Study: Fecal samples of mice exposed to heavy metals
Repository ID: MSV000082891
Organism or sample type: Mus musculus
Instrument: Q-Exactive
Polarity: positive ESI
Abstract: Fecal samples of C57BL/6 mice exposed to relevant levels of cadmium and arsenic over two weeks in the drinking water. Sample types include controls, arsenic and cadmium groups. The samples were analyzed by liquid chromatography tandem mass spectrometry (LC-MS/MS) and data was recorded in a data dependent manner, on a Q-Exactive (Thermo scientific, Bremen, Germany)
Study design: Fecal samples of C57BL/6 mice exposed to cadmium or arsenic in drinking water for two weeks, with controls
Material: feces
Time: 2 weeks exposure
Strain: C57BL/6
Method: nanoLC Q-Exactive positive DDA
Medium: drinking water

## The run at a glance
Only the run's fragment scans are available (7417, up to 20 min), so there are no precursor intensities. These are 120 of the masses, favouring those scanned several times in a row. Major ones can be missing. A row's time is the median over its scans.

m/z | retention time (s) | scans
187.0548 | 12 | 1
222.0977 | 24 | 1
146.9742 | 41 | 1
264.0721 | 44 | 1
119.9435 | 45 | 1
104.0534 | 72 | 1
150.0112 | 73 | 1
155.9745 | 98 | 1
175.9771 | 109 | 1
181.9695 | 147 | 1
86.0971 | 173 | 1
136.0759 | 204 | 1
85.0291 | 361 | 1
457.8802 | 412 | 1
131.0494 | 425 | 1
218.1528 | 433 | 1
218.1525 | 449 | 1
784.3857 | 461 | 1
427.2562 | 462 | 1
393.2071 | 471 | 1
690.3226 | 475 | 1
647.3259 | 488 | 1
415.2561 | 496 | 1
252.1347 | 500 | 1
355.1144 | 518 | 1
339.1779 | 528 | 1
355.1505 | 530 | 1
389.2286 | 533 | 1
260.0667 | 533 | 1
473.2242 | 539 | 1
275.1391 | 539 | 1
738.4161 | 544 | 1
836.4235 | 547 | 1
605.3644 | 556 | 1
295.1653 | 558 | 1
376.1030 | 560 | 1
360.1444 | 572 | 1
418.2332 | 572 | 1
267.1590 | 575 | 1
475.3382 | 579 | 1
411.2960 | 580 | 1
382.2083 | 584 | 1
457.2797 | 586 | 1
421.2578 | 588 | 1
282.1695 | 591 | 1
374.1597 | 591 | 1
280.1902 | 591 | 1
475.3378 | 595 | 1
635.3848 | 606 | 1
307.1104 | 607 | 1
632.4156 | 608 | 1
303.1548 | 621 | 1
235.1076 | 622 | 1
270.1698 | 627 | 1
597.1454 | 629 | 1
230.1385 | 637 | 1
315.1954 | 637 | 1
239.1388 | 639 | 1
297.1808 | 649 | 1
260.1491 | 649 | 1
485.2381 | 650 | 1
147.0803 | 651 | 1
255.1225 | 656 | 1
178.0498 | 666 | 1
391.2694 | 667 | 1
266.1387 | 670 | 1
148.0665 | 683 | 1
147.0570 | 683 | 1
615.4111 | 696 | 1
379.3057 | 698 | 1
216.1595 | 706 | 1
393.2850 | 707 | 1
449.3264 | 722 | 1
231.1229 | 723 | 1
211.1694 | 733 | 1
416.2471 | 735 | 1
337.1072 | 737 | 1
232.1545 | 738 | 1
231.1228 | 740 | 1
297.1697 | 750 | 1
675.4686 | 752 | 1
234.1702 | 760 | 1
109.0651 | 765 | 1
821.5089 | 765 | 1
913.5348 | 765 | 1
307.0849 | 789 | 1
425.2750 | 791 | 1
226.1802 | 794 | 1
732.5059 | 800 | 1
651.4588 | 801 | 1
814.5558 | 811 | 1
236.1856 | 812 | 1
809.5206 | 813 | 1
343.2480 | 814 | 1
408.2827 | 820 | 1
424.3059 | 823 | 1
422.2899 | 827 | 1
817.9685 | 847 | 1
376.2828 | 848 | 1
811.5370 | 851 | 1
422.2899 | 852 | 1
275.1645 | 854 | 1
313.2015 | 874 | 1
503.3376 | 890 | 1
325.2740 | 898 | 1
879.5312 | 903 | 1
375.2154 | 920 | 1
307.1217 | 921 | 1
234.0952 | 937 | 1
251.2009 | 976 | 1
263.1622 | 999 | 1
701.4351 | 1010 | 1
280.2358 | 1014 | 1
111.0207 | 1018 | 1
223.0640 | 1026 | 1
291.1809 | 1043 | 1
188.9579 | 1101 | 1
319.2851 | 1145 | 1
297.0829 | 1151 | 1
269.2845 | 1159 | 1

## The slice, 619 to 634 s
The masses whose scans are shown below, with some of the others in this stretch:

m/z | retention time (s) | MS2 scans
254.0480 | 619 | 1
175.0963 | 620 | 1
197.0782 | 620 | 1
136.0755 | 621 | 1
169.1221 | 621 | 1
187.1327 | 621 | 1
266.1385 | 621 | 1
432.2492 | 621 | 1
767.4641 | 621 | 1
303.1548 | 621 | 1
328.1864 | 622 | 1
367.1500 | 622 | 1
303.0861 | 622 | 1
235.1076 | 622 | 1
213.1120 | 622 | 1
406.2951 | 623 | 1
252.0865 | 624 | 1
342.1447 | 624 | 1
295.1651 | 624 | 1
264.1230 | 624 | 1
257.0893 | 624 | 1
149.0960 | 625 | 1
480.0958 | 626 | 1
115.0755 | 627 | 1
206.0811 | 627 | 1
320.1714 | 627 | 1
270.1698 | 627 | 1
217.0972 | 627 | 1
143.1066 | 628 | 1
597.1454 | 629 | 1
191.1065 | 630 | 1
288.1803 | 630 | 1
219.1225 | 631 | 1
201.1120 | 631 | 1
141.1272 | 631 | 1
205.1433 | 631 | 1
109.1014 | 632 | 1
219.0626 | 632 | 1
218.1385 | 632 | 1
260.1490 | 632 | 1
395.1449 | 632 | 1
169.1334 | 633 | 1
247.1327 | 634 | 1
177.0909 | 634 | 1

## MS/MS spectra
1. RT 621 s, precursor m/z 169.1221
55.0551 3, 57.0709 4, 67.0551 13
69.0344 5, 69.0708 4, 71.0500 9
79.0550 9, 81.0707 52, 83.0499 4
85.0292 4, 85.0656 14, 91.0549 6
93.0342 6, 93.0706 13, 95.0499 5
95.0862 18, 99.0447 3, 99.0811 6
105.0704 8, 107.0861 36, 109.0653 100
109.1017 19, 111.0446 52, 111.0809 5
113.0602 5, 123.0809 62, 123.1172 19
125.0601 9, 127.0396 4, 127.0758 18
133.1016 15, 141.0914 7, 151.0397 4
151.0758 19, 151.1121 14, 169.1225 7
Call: Composition C10H17O2+; not identified further. (p = 1.00).
Peaks:
  67.0551 = C5H7+
  69.0344 = C4H5O+
  69.0708 = C5H9+
  71.0500 = C4H7O+ (C6H10O lost)
  79.0550 = C6H7+ (C4H10O2 lost)
  81.0707 = C6H9+ (C4H8O2 lost)
  85.0656 = C5H9O+ (C5H8O lost)
  91.0549 = C7H7+
  93.0706 = C7H9+ (C3H8O2 lost)
  95.0499 = C6H7O+ (C4H10O lost)
  95.0862 = C7H11+ (C3H6O2 lost)
  99.0811 = C6H11O+ (C4H6O lost)
  105.0704 = C8H9+
  107.0861 = C8H11+ (C2H6O2 lost)
  109.0653 = C7H9O+ (C3H8O lost)
  109.1017 = C8H13+ (C2H4O2 lost)
  111.0446 = C6H7O2+ (C4H10 lost)
  111.0809 = C7H11O+ (C3H6O lost)
  113.0602 = C6H9O2+ (C4H8 lost)
  123.0809 = C8H11O+ (C2H6O lost)
  123.1172 = C9H15+ (CH2O2 lost)
  125.0601 = C7H9O2+ (C3H8 lost)
  127.0758 = C7H11O2+ (C3H6 lost)
  133.1016 = C10H13+ (2 H2O lost)
  141.0914 = C8H13O2+ (C2H4 lost)
  151.1121 = C10H15O+ (H2O lost)
  169.1225 = precursor

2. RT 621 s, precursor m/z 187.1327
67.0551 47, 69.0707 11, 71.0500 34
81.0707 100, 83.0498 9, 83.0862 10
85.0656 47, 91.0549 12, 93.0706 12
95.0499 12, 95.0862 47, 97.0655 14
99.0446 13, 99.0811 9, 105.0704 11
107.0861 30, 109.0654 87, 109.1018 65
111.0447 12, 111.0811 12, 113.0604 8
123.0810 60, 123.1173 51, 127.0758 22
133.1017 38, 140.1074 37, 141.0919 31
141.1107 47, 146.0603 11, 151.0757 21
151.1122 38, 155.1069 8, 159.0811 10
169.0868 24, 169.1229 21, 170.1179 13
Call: Likely formula C10H18O3 ([M+H]+, ion C10H19O3+). (p = 0.87).
Peaks:
  67.0551 = C5H7+
  69.0707 = C5H9+
  71.0500 = C4H7O+
  81.0707 = C6H9+
  83.0498 = C5H7O+
  83.0862 = C6H11+
  85.0656 = C5H9O+
  91.0549 = C7H7+
  93.0706 = C7H9+
  95.0499 = C6H7O+
  95.0862 = C7H11+ (C3H8O3 lost)
  97.0655 = C6H9O+ (C4H10O2 lost)
  99.0446 = C5H7O2+ (C5H12O lost)
  99.0811 = C6H11O+ (C4H8O2 lost)
  105.0704 = C8H9+
  107.0861 = C8H11+
  109.0654 = C7H9O+
  109.1018 = C8H13+ (C2H6O3 lost)
  111.0811 = C7H11O+ (C3H8O2 lost)
  113.0604 = C6H9O2+ (C4H10O lost)
  123.0810 = C8H11O+
  123.1173 = C9H15+ (CH2O2 + H2O lost)
  127.0758 = C7H11O2+ (C3H8O lost)
  133.1017 = C10H13+ (3 H2O lost)
  141.0919 = C8H13O2+ (C2H6O lost)
  151.1122 = C10H15O+ (2 H2O lost)
  155.1069 = C9H15O2+ (CH4O lost)
  169.1229 = C10H17O2+ (H2O lost)

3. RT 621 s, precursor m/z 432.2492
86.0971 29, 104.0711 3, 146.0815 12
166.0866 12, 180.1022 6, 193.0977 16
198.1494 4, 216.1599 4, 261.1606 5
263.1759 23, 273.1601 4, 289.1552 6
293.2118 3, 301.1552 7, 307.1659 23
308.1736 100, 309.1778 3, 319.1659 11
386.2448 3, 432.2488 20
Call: Ion formula probably C23H34N3O5+. Another ion of the same compound would help confirm this. (p = 0.51).
Peaks:
  86.0971 = C5H12N+
  146.0815 = C6H12NO3+
  166.0866 = C9H12NO2+
  180.1022 = C10H14NO2+
  193.0977 = C10H13N2O2+
  198.1494 = C11H20NO2+
  216.1599 = C11H22NO3+
  261.1606 = C15H21N2O2+
  263.1759 = C15H23N2O2+
  273.1601 = C16H21N2O2+
  289.1552 = C16H21N2O3+
  301.1552 = C17H21N2O3+
  307.1659 = C16H23N2O4+
  308.1736 = C16H24N2O4+•
  319.1659 = C17H23N2O4+
  432.2488 = precursor

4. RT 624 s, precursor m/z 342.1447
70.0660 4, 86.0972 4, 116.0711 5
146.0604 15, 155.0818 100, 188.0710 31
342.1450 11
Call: Ion formula probably C18H20N3O4+. (p = 0.51).
Peaks:
  70.0660 = C4H8N+
  116.0711 = C5H10NO2+
  146.0604 = C9H8NO+
  155.0818 = C7H11N2O2+
  188.0710 = C11H10NO2+
  342.1450 = precursor

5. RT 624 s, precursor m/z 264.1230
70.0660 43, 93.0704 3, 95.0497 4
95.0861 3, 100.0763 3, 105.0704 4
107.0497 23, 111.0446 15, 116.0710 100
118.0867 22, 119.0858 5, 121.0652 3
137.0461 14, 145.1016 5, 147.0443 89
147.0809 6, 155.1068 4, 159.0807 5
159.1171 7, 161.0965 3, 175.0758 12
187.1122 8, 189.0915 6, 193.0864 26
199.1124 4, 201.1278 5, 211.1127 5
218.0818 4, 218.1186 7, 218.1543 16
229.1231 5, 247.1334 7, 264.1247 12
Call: Ion formula probably C12H19NNaO4+. Another ion of the same compound would help confirm this. (p = 0.59).
Peaks:
  70.0660 = C4H8N+
  95.0497 = C6H7O+
  105.0704 = C8H9+
  107.0497 = C7H7O+
  111.0446 = C6H7O2+
  116.0710 = C5H10NO2+
  118.0867 = C5H12NO2+
  119.0858 = C9H11+
  145.1016 = C11H13+
  147.0443 = C9H7O2+
  147.0809 = C10H11O+
  155.1068 = C9H15O2+
  159.0807 = C11H11O+
  175.0758 = C11H11O2+
  189.0915 = C12H13O2+
  193.0864 = C11H13O3+
  264.1247 = precursor

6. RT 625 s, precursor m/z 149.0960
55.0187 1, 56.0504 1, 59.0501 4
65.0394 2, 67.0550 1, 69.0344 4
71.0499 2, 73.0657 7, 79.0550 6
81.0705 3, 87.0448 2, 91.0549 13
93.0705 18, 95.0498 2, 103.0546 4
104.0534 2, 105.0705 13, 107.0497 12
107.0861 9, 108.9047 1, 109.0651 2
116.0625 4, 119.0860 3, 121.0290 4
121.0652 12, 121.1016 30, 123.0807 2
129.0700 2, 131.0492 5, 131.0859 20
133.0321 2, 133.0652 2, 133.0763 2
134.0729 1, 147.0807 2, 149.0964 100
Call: Composition C10H13O+; not identified further. (p = 1.00).
Peaks:
  55.0187 = C3H3O+ (C7H10 lost)
  59.0501 = C3H7O+ (C7H6 lost)
  65.0394 = C5H5+ (C5H8O lost)
  69.0344 = C4H5O+ (C6H8 lost)
  71.0499 = C4H7O+ (C6H6 lost)
  73.0657 = C4H9O+ (C6H4 lost)
  79.0550 = C6H7+ (C4H6O lost)
  81.0705 = C6H9+ (C4H4O lost)
  91.0549 = C7H7+ (C3H6O lost)
  93.0705 = C7H9+ (C3H4O lost)
  95.0498 = C6H7O+ (C4H6 lost)
  103.0546 = C8H7+ (C2H6O lost)
  105.0705 = C8H9+ (C2H4O lost)
  107.0497 = C7H7O+ (C3H6 lost)
  107.0861 = C8H11+ (C2H2O lost)
  109.0651 = C7H9O+ (C3H4 lost)
  116.0625 = C9H8+•
  119.0860 = C9H11+ (CH2O lost)
  121.0652 = C8H9O+ (C2H4 lost)
  121.1016 = C9H13+ (CO lost)
  123.0807 = C8H11O+ (C2H2 lost)
  131.0859 = C10H11+ (H2O lost)
  133.0652 = C9H9O+ (CH4 lost)
  149.0964 = precursor

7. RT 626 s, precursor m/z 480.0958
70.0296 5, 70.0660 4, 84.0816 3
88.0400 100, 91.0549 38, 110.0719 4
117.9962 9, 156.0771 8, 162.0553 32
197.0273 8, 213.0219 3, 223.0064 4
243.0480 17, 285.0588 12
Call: Small ions: 156.0771 C6H10N3O2+, 91.0549 C7H7+, 88.0400 C3H6NO2+. Commonly read as 91.0549 (benzyl or tropylium), though other structures fit. No confident formula. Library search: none.

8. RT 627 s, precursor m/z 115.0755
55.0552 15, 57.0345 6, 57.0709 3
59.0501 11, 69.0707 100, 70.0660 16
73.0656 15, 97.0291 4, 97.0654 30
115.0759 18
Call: Level 4: C6H11O2+.
Peaks:
  55.0552 = C4H7+ (C2H4O2 lost)
  57.0345 = C3H5O+ (C3H6O lost)
  59.0501 = C3H7O+ (C3H4O lost)
  69.0707 = C5H9+ (CH2O2 lost)
  73.0656 = C4H9O+ (C2H2O lost)
  97.0654 = C6H9O+ (H2O lost)
  115.0759 = precursor

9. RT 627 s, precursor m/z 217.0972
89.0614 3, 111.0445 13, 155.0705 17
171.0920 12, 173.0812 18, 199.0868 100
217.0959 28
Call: Likely formula C12H12N2O2 ([M+H]+, ion C12H13N2O2+). (p = 0.88).
Peaks:
  111.0445 = C6H7O2+
  171.0920 = C11H11N2+ (CH2O2 lost)
  199.0868 = C12H11N2O+ (H2O lost)
  217.0959 = precursor

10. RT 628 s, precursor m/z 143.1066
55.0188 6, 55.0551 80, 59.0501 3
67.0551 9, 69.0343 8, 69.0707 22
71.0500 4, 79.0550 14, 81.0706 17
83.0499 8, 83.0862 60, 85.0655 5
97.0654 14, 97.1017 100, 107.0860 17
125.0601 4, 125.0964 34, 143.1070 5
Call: Likely formula C8H14O2 ([M+H]+, ion C8H15O2+). (p = 0.82).
Peaks:
  55.0188 = C3H3O+ (C5H12O lost)
  55.0551 = C4H7+ (C4H8O2 lost)
  67.0551 = C5H7+ (C3H8O2 lost)
  69.0343 = C4H5O+ (C4H10O lost)
  69.0707 = C5H9+ (C3H6O2 lost)
  79.0550 = C6H7+
  81.0706 = C6H9+ (C2H6O2 lost)
  83.0499 = C5H7O+ (C3H8O lost)
  83.0862 = C6H11+ (C2H4O2 lost)
  85.0655 = C5H9O+ (C3H6O lost)
  97.0654 = C6H9O+ (C2H6O lost)
  97.1017 = C7H13+ (CH2O2 lost)
  107.0860 = C8H11+ (2 H2O lost)
  125.0964 = C8H13O+ (H2O lost)
  143.1070 = precursor

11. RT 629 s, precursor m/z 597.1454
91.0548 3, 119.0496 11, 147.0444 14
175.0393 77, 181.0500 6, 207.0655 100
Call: Ion formula probably C26H29O16+. (p = 0.79). Likely class: Organooxygen compounds.
Peaks:
  119.0496 = C8H7O+
  147.0444 = C9H7O2+
  175.0393 = C10H7O3+
  181.0500 = C9H9O4+
  207.0655 = C11H11O4+

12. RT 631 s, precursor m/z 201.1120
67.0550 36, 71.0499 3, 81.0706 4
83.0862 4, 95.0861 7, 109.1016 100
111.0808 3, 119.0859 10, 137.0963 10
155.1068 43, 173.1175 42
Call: Tentatively Camphoric acid, CC1(C(=O)O)CCC(C(=O)O)C1(C)C or a related isomer (C10H16O4, [M+H]+). (p = 0.64).
Peaks:
  67.0550 = C5H7+
  81.0706 = C6H9+
  83.0862 = C6H11+
  95.0861 = C7H11+
  109.1016 = C8H13+ (C2H4O4 lost)
  119.0859 = C9H11+
  137.0963 = C9H13O+ (CH2O2 + H2O lost)
  155.1068 = C9H15O2+ (CH2O2 lost)
  173.1175 = C9H17O3+ (CO lost)
Possible structures for C10H16O4 [M+H]+ (probability):
  Camphoric acid, CC1(C(=O)O)CCC(C(=O)O)C1(C)C (0.48)
  not listed (0.52)

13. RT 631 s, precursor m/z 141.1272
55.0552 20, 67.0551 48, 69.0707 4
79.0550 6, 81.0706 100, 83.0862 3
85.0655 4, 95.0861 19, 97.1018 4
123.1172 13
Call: Composition C9H17O+; not identified further. (p = 1.00). Likely class: Organooxygen compounds. Possibly formed in the source.
Peaks:
  55.0552 = C4H7+ (C5H10O lost)
  67.0551 = C5H7+ (C4H10O lost)
  79.0550 = C6H7+
  81.0706 = C6H9+ (C3H8O lost)
  95.0861 = C7H11+ (C2H6O lost)
  123.1172 = C9H15+ (H2O lost)

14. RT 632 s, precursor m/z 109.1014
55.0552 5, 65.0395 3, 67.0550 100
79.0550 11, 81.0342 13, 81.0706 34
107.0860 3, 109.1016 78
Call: Composition C8H13+; not identified further. Possibly formed in the source. (p = 1.00).
Peaks:
  55.0552 = C4H7+ (C4H6 lost)
  67.0550 = C5H7+ (C3H6 lost)
  79.0550 = C6H7+ (C2H6 lost)
  81.0706 = C6H9+ (C2H4 lost)
  109.1016 = precursor

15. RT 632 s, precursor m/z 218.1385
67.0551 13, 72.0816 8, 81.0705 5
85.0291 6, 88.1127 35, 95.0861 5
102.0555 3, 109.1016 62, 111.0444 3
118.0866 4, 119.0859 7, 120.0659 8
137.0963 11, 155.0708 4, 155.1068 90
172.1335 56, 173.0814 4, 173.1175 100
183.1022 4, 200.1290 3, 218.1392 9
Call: Elutes with scan 12, and the two masses fit one molecule, C10H16O4, as [M+H]+ there and [M+NH4]+ here. That would make the ion C10H20NO4+.
Peaks:
  67.0551 = C5H7+
  81.0705 = C6H9+
  85.0291 = C4H5O2+
  95.0861 = C7H11+
  109.1016 = C8H13+
  119.0859 = C9H11+
  137.0963 = C9H13O+
  155.1068 = C9H15O2+ (CH5NO2 lost)
  172.1335 = C9H18NO2+ (CH2O2 lost)
  173.1175 = C9H17O3+ (CH3NO lost)
  183.1022 = C10H15O3+ (H2O + NH3 lost)
  218.1392 = precursor

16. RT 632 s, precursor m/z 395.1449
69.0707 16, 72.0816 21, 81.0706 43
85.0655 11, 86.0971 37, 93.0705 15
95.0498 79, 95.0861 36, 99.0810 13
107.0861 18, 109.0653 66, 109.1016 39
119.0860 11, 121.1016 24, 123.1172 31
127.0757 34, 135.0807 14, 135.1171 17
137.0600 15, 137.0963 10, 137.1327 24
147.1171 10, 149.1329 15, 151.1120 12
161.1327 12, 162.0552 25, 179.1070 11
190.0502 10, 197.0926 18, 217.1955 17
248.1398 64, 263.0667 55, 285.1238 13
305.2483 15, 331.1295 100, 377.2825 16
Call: Precursor loses CH2O2 + H2O to 331.1295. Small ions: 161.1327 C12H17+, 149.1329 C11H17+, 147.1171 C11H15+, 137.1327 C10H17+, 135.1171 C10H15+, 123.1172 C9H15+, 121.1016 C9H13+, 119.0860 C9H11+, 109.1016 C8H13+, 107.0861 C8H11+, 95.0861 C7H11+, 93.0705 C7H9+, 86.0971 C5H12N+, 85.0655 C5H9O+, 81.0706 C6H9+, 72.0816 C4H10N+, 69.0707 C5H9+. Commonly read as 86.0971 (leucine or isoleucine immonium), though other structures fit. Candidate ion formulas, none certain: C18H23N2O8+ 0.41. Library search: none.

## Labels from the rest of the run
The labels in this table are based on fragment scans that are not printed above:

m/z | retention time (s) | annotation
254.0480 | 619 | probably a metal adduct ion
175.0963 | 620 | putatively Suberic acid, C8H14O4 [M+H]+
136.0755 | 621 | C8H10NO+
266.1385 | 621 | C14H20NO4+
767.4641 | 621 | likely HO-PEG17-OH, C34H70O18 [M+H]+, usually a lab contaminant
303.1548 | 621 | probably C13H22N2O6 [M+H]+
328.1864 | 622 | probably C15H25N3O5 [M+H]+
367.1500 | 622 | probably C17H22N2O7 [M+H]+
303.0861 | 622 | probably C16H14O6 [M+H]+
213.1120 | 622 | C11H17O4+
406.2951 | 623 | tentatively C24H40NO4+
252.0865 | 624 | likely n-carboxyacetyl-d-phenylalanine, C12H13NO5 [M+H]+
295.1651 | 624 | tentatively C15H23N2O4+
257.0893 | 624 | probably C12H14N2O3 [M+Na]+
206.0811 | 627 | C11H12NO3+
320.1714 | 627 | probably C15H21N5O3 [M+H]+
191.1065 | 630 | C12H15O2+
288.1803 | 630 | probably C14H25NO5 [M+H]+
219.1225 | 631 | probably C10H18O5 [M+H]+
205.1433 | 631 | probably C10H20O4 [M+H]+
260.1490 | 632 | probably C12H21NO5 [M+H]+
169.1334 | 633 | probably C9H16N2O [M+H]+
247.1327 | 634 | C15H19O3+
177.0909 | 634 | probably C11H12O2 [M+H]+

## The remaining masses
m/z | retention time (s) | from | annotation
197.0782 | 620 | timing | probably [M+Na]+ of the molecule that gives 175.0963 (putatively Suberic acid)
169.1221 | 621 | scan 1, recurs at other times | C10H17O2+ (perhaps background, or a peak's tail)
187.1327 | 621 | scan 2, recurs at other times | probably C10H18O3 [M+H]+ (perhaps background, or a peak's tail)
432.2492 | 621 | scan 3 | tentatively C23H34N3O5+
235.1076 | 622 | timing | probably [M+H]+ of the molecule that gives 257.0893 (C12H14N2O3)
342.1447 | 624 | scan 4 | tentatively C18H20N3O4+
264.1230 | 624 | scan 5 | tentatively C12H19NNaO4+
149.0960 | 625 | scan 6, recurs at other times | C10H13O+ (perhaps background, or a peak's tail)
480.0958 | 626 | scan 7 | unassigned
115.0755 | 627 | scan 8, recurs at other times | C6H11O2+ (perhaps background, or a peak's tail)
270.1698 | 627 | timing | probably [M+H-H2O]+ of the molecule that gives 288.1803 (C14H25NO5)
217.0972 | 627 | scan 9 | probably C12H12N2O2 [M+H]+
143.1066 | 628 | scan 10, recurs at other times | probably C8H14O2 [M+H]+ (perhaps background, or a peak's tail)
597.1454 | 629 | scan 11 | tentatively C26H29O16+
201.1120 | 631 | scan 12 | tentatively Camphoric acid or an isomer, C10H16O4 [M+H]+
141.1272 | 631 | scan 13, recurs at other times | C9H17O+ (perhaps background, or a peak's tail)
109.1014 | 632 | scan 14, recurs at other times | C8H13+ (perhaps background, or a peak's tail)
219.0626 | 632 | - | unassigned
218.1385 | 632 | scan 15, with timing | probably [M+NH4]+ of the molecule that gives 201.1120 (tentatively Camphoric acid or an isomer)
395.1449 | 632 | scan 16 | unassigned

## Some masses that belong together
- At 620 s, 2 masses probably come from one molecule, putatively Suberic acid (C8H14O4): 175.0963 [M+H]+ and 197.0782 [M+Na]+.
- At 624 s, 2 masses probably come from one molecule, C12H14N2O3: 257.0893 [M+Na]+ and 235.1076 [M+H]+.
- At 630 s, 2 masses probably come from one molecule, C14H25NO5: 288.1803 [M+H]+ and 270.1698 [M+H-H2O]+.
- At 631 s, 2 masses probably come from one molecule, tentatively Camphoric acid or an isomer (C10H16O4): 201.1120 [M+H]+ and 218.1385 [M+NH4]+.